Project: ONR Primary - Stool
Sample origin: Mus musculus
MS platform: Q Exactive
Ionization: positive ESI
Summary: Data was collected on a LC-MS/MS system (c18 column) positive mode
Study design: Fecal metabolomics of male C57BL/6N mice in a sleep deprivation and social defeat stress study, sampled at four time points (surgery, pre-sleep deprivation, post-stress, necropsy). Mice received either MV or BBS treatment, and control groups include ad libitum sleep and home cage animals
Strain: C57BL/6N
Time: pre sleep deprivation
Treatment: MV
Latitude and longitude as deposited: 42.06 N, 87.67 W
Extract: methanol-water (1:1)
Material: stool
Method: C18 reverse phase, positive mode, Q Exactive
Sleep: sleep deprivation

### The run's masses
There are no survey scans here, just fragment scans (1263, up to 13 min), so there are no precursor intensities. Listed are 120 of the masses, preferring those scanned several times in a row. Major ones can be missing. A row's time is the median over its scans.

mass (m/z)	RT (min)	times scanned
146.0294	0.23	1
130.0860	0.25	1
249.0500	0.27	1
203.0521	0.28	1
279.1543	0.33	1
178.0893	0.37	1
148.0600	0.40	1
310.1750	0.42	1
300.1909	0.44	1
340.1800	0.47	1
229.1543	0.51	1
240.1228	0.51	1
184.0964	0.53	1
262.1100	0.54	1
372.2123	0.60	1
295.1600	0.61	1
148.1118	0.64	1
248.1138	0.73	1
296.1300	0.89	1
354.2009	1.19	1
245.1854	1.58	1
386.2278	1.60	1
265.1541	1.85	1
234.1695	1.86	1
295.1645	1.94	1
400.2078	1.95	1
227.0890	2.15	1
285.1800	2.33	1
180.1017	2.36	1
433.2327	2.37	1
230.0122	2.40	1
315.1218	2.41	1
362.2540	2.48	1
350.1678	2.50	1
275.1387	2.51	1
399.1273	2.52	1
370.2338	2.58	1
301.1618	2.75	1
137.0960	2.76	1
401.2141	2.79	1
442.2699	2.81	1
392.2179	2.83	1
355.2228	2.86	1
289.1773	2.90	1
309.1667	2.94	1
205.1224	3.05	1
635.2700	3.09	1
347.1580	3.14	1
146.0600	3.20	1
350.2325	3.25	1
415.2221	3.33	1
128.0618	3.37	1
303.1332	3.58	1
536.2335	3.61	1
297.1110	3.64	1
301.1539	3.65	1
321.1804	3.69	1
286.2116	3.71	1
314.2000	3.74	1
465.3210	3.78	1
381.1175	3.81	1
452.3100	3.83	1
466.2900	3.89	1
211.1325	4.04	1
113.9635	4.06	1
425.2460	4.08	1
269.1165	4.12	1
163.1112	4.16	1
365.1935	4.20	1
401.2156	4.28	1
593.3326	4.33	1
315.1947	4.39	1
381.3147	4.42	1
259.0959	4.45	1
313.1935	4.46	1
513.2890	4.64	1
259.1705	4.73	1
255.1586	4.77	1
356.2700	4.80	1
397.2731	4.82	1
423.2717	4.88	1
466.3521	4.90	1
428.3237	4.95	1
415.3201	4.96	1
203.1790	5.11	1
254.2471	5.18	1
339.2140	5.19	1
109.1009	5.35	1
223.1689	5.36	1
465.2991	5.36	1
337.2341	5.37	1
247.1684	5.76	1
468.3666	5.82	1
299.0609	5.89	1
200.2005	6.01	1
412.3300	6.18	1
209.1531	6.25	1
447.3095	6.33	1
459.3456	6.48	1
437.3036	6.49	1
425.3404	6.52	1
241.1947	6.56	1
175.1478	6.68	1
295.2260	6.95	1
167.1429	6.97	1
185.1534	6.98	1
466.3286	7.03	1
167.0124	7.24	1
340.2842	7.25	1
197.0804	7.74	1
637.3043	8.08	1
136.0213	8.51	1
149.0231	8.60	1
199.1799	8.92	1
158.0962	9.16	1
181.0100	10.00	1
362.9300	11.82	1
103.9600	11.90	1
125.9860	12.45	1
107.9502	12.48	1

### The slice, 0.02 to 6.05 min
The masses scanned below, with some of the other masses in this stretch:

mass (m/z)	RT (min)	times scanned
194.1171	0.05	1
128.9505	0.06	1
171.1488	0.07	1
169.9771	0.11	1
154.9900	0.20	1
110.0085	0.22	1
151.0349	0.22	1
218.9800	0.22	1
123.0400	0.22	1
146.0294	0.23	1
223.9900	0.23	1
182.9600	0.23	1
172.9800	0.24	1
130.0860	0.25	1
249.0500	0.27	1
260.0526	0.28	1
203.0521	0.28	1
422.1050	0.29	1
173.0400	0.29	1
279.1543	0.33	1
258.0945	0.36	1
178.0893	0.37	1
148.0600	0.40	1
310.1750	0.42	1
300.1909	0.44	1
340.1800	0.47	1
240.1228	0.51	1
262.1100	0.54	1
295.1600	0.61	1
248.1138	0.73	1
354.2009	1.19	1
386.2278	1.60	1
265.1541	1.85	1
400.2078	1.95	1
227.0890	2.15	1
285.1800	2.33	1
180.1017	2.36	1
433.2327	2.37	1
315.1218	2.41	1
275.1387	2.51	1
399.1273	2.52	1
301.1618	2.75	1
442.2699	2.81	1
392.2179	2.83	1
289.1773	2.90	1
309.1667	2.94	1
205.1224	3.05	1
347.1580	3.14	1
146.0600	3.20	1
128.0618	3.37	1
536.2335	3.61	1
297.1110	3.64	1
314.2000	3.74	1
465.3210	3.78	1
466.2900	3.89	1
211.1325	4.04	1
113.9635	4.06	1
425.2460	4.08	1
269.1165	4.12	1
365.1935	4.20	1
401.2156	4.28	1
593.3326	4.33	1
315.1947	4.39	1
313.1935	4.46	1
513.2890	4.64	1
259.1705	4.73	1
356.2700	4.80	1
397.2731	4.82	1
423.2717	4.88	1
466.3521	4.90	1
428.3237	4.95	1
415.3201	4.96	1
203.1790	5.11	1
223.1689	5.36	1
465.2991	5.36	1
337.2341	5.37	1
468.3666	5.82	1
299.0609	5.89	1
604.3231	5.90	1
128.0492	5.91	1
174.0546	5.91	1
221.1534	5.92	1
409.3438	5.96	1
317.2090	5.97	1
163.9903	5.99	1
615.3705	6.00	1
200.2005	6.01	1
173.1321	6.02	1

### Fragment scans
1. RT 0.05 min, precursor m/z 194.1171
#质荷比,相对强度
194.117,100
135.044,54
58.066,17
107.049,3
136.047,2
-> [M]+ of C11H16NO2; a weak lead is (4-carboxyphenyl)methyl-trimethylazanium, C[N+](C)(C)Cc1ccc(C(=O)O)cc1 or something close to it. (p = 0.52).
Annotated peaks:
- 58.066: C3H8N+
- 107.049: C7H7O+ (loss of C4H9NO)
- 135.044: C8H7O2+ (loss of C3H9N)
- 194.117: C11H16NO2+ precursor
Ranked candidates for C11H16NO2 [M]+:
- (4-carboxyphenyl)methyl-trimethylazanium, C[N+](C)(C)Cc1ccc(C(=O)O)cc1 0.35
- (3-carboxyphenyl)methyl-trimethylazanium, C[N+](C)(C)Cc1cccc(C(=O)O)c1 0.06
- other 0.59

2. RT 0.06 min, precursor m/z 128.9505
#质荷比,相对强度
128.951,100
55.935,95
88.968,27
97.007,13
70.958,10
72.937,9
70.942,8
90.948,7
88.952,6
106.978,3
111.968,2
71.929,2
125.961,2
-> Reads as inorganic or metal-containing ion. (p = 0.80)

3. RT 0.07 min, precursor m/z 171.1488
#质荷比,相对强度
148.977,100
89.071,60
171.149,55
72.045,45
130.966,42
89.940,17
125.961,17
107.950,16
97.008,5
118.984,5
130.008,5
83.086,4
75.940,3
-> Best ion formula, uncertain: C9H19N2O+. Much of the strong signal is not assigned to this ion.

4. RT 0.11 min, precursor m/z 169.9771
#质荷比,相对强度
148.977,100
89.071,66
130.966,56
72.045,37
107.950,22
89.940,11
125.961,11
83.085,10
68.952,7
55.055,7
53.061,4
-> Reads as inorganic or metal-containing ion. (p = 0.80)

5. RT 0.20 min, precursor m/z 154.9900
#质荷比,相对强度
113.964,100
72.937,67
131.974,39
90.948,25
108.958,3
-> Reads as inorganic or metal-containing ion. (p = 0.80)

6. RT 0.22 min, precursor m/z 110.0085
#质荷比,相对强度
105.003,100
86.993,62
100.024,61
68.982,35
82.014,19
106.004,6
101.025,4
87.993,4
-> Reads as magnesium adduct ion (MgC3H4NO2+). (p = 0.96)

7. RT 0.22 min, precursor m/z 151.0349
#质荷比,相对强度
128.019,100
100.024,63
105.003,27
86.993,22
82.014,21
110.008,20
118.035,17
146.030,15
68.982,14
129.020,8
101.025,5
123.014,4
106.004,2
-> Reads as magnesium adduct ion (MgC5H7N2O2+). (p = 0.79)

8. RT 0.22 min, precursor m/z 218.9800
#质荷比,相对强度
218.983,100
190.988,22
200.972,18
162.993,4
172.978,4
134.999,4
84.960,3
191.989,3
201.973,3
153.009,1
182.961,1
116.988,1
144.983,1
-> Best ion formula, uncertain: C7H4N2NaO3S+. (p = 0.83).
Annotated peaks:
- 134.999: C4H4N2NaS+ (loss of C3O3)
- 162.993: C5H4N2NaOS+ (loss of C2O2)
- 190.988: C6H4N2NaO2S+ (loss of CO)
- 218.983: C7H4N2NaO3S+ precursor

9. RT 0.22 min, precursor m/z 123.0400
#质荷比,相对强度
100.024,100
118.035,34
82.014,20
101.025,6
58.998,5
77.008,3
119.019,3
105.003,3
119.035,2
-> Reads as magnesium adduct ion (MgC4H7N2O+). (p = 0.89)

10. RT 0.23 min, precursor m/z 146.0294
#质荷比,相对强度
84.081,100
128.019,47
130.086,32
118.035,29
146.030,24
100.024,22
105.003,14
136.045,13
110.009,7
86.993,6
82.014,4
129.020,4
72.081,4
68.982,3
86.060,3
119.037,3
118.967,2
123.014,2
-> Reads as magnesium adduct ion (MgC3H8NO4+). (p = 0.67)

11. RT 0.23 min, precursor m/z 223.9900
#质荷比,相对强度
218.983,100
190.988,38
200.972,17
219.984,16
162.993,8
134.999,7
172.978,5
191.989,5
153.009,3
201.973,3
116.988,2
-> Reads as metal adduct ion. (p = 0.58)

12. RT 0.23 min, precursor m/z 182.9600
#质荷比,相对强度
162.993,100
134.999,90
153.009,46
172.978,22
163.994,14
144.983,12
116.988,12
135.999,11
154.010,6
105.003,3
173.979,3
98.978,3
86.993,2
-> Reads as calcium adduct ion (CaC6H2NO2Na+). (p = 0.59)

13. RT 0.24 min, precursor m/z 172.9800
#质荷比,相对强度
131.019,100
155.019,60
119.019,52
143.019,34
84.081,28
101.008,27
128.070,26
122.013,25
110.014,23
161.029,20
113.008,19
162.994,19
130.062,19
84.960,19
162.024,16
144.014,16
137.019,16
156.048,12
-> Not annotated.

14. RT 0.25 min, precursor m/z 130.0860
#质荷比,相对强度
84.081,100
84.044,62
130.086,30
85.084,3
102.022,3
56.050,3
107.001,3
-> [M+H]+ of C6H11NO2; best candidate, uncertain: Pipecolic acid, O=C(O)C1CCCCN1. (p = 0.70). Class: Carboxylic acids and derivatives.
Annotated peaks:
- 84.044: C4H6NO+ (loss of C2H6O)
- 84.081: C5H10N+ (loss of CH2O2)
- 130.086: C6H12NO2+ precursor
Ranked candidates for C6H11NO2 [M+H]+:
- Pipecolic acid, O=C(O)C1CCCCN1 0.70
- other 0.30

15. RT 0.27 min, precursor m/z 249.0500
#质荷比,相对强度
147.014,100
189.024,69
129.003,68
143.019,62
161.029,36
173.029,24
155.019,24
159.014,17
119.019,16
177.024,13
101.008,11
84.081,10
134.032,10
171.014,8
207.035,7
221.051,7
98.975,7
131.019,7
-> Unassigned.

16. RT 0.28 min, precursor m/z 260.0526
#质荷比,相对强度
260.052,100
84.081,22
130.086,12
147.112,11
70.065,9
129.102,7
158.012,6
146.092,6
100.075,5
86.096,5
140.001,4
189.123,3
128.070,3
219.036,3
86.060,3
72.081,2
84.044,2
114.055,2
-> [M+K]+ of C8H15NO6; a weak lead is N-acetylglucosamine, CC(=O)NC1C(O)OC(CO)C(O)C1O or something close to it. (p = 0.56). Class: Organooxygen compounds. This ion alone may not settle the call.
Annotated peaks:
- 70.065: C4H8N+
- 72.081: C4H10N+
- 84.044: C4H6NO+
- 84.081: C5H10N+
- 86.060: C4H8NO+
- 86.096: C5H12N+
- 100.075: C5H10NO+
- 114.055: C5H8NO2+
- 128.070: C6H10NO2+
- 130.086: C6H12NO2+
- 260.052: C8H15KNO6+ precursor

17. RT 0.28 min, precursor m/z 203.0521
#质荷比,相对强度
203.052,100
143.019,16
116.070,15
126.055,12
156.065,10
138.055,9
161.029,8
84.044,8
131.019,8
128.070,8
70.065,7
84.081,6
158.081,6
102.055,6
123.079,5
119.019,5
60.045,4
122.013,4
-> By mass alone: 138.055 C7H8NO2+, 126.055 C6H8NO2+, 84.044 C4H6NO+. Often a marker: 84.044 (glutamate or glutamine fragment); isomers are possible.

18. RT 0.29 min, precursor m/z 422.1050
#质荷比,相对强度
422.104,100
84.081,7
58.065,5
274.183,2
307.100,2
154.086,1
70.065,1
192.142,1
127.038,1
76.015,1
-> By mass alone: 84.081 C5H10N+, 70.065 C4H8N+, 58.065 C3H8N+. Often a marker: 84.081 (lysine or pipecolate immonium), 70.065 (proline immonium); isomers are possible.

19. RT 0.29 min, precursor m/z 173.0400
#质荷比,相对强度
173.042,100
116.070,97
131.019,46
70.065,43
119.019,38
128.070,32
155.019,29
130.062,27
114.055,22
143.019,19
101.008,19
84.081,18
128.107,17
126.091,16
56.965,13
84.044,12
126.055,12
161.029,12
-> By mass alone: 70.065 C4H8N+. Often a marker: 70.065 (proline immonium); isomers are possible.

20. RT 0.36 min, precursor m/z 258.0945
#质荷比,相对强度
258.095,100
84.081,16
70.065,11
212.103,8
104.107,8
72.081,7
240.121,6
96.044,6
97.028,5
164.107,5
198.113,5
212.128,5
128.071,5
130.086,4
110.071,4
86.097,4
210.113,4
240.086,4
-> Ion formula C9H17NNaO6+; adduct and structure open. This ion alone may not settle the call. (p = 0.97).
Annotated peaks:
- 70.065: C4H8N+
- 72.081: C4H10N+
- 84.081: C5H10N+
- 86.097: C5H12N+
- 96.044: C5H6NO+
- 97.028: C5H5O2+
- 104.107: C5H14NO+
- 128.071: C6H10NO2+
- 130.086: C6H12NO2+
- 258.095: C9H17NNaO6+ precursor

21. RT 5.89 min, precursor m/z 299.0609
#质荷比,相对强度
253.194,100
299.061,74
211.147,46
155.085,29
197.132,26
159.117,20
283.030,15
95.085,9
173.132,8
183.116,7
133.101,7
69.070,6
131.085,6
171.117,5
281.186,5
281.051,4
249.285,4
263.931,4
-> Reads as metal adduct ion. A better scan would help confirm this. (p = 0.73)

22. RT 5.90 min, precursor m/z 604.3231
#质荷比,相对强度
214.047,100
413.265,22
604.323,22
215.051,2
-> Best ion formula, uncertain: C34H47NNaO7+. (p = 0.64).
Annotated peaks:
- 214.047: C10H9NNaO3+
- 413.265: C24H38NaO4+
- 604.323: C34H47NNaO7+ precursor
Ranked candidates for C34H47NO7 [M+Na]+:
- CC(CCC(=O)O)C1CCC2C3C(O)CC4CC(OC(=O)CC5C(=O)Nc6ccccc65)CCC4(C)C3CC(O)C12C (in silico) 0.23
- other 0.77

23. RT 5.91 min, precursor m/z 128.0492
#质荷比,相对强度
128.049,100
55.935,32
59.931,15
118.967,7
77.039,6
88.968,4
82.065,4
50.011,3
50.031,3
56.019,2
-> Best ion formula, uncertain: C9H6N+. This ion alone may not settle the call.

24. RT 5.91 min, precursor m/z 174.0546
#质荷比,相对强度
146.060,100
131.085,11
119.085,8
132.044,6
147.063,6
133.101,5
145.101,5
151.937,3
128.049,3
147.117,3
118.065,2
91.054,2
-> Ion C10H8NO2+, likely [M+H]+ of C10H7NO2; structure open. (p = 0.74).
Annotated peaks:
- 132.044: C8H6NO+ (loss of C2H2O)
- 146.060: C9H8NO+ (loss of CO)
Ranked candidates for C10H7NO2 [M+H]+:
- N-Phenylmaleimide, O=C1C=CC(=O)N1c1ccccc1 0.17
- other 0.83

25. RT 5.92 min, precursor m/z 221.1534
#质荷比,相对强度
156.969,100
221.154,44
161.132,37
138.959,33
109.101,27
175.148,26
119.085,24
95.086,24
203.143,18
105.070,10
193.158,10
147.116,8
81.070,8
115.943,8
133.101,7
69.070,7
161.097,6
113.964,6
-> Ion C14H21O2+, likely [M+H]+ of C14H20O2; structure open. (p = 0.86).
Annotated peaks:
- 69.070: C5H9+
- 81.070: C6H9+
- 95.086: C7H11+
- 105.070: C8H9+
- 109.101: C8H13+
- 119.085: C9H11+
- 133.101: C10H13+ (loss of C4H8O2)
- 147.116: C11H15+ (loss of C3H6O2)
- 161.097: C11H13O+ (loss of C3H8O)
- 161.132: C12H17+ (loss of C2H4O2)
- 175.148: C13H19+ (loss of CH2O2)
- 193.158: C13H21O+ (loss of CO)
- 203.143: C14H19O+ (loss of H2O)
- 221.154: C14H21O2+ precursor

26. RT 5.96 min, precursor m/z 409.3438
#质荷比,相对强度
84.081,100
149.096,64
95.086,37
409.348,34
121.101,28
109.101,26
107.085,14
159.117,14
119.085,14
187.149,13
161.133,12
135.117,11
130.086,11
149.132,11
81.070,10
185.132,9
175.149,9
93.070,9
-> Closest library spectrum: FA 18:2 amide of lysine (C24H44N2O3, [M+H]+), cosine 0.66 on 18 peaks; too weak to name it. By mass alone: 161.133 C12H17+, 159.117 C12H15+, 149.132 C11H17+, 149.096 C10H13O+, 135.117 C10H15+, 130.086 C6H12NO2+, 121.101 C9H13+, 119.085 C9H11+, 109.101 C8H13+, 107.085 C8H11+, 95.086 C7H11+, 93.070 C7H9+, 84.081 C5H10N+, 81.070 C6H9+. Often a marker: 84.081 (lysine or pipecolate immonium); isomers are possible.

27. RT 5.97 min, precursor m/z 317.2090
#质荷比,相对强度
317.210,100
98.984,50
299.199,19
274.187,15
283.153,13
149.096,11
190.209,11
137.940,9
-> Best ion formula, uncertain: C18H30NaO3+. A better scan would help confirm this. (p = 0.64).
Annotated peaks:
- 149.096: C10H13O+
- 299.199: C18H28NaO2+ (loss of H2O)
- 317.210: C18H30NaO3+ precursor

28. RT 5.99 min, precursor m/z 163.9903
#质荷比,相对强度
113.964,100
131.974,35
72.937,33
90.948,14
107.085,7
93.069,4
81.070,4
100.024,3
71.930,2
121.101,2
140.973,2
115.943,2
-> Reads as inorganic or metal-containing ion. (p = 0.80)

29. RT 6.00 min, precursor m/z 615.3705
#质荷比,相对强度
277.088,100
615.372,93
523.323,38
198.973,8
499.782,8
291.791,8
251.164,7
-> Best ion formula, uncertain: C31H52N4NaO7+. This ion alone may not settle the call. (p = 0.54).
Annotated peaks:
- 251.164: C15H23O3+
- 523.323: C28H44N4NaO4+ (loss of C3H8O3)
- 615.372: C31H52N4NaO7+ precursor

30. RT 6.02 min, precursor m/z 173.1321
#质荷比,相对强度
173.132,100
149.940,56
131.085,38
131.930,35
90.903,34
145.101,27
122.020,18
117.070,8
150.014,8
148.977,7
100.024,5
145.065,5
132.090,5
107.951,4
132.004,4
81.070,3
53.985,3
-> Ion formula C13H17+; adduct and structure open. A better scan would help confirm this.

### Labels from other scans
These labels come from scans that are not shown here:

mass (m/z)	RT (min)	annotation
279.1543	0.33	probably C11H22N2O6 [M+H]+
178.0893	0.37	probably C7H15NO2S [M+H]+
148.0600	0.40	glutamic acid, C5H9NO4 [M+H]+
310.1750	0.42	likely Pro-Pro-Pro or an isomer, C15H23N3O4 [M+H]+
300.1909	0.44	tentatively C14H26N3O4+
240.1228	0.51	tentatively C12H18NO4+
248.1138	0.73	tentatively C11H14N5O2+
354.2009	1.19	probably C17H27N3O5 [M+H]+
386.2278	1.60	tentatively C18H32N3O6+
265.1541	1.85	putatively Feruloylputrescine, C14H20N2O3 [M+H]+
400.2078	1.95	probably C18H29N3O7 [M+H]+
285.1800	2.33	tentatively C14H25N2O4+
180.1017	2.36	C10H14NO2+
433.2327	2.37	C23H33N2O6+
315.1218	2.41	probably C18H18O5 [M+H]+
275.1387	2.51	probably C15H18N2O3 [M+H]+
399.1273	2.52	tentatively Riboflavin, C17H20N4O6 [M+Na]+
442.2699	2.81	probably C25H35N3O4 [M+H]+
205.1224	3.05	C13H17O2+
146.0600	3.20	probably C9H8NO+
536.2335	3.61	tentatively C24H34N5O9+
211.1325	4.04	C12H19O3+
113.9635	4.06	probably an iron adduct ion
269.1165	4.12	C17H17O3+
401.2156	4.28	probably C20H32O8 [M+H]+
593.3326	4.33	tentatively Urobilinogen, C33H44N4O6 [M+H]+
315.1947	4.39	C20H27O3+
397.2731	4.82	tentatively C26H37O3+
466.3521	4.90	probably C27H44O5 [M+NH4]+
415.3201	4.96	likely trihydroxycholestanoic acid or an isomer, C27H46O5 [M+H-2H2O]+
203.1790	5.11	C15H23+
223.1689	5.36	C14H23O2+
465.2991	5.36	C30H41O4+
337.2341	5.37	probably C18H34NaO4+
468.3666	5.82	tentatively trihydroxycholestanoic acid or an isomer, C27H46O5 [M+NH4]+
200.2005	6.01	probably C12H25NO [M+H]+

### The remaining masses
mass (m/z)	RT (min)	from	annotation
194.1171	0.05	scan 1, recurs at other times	tentatively (4-carboxyphenyl)methyl-trimethylazanium or an isomer, C11H16NO2 [M]+, usually a lab contaminant (perhaps background, or a peak's tail)
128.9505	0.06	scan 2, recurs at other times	probably an inorganic or metal-containing ion (perhaps background, or a peak's tail)
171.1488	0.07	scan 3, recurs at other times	tentatively C9H19N2O+ (the spectrum may be mixed) (perhaps background, or a peak's tail)
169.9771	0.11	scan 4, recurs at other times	probably an inorganic or metal-containing ion (perhaps background, or a peak's tail)
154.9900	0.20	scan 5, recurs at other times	probably an inorganic or metal-containing ion (perhaps background, or a peak's tail)
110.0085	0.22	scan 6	probably a magnesium adduct ion
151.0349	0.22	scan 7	probably a magnesium adduct ion
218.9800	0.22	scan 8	tentatively C7H4N2NaO3S+
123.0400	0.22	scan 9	probably a magnesium adduct ion
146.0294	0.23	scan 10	probably a magnesium adduct ion
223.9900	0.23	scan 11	probably a metal adduct ion
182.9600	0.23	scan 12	probably a calcium adduct ion
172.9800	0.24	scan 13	unassigned
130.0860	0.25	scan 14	tentatively Pipecolic acid, C6H11NO2 [M+H]+
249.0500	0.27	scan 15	unassigned
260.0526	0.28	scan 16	tentatively N-acetylglucosamine or an isomer, C8H15NO6 [M+K]+
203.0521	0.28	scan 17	unassigned
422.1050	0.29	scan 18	unassigned
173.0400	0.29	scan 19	unassigned
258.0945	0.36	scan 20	probably C9H17NNaO6+
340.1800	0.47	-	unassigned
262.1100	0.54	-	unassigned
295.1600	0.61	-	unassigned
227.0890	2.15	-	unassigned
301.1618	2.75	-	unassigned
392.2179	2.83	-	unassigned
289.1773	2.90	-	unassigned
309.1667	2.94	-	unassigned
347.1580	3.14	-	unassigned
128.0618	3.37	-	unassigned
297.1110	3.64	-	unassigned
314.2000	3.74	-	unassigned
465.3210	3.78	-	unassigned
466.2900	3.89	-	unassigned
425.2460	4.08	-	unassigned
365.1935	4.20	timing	probably [M+H-2H2O]+ of the molecule that gives 401.2156 (C20H32O8)
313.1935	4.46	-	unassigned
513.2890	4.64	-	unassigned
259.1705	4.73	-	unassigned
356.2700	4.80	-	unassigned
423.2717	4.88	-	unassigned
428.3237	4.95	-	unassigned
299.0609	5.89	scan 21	probably a metal adduct ion
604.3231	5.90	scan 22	tentatively C34H47NNaO7+
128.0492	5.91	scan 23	tentatively C9H6N+
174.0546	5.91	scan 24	probably C10H7NO2 [M+H]+
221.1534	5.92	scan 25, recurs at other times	probably C14H20O2 [M+H]+ (perhaps background, or a peak's tail)
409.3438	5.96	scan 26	unassigned
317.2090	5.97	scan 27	tentatively C18H30NaO3+
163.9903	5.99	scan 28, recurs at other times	probably an inorganic or metal-containing ion (perhaps background, or a peak's tail)
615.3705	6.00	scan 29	tentatively C31H52N4NaO7+
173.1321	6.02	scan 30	probably C13H17+

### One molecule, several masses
- At 4.28 min, 2 masses probably come from one molecule, C20H32O8: 401.2156 [M+H]+ and 365.1935 [M+H-2H2O]+.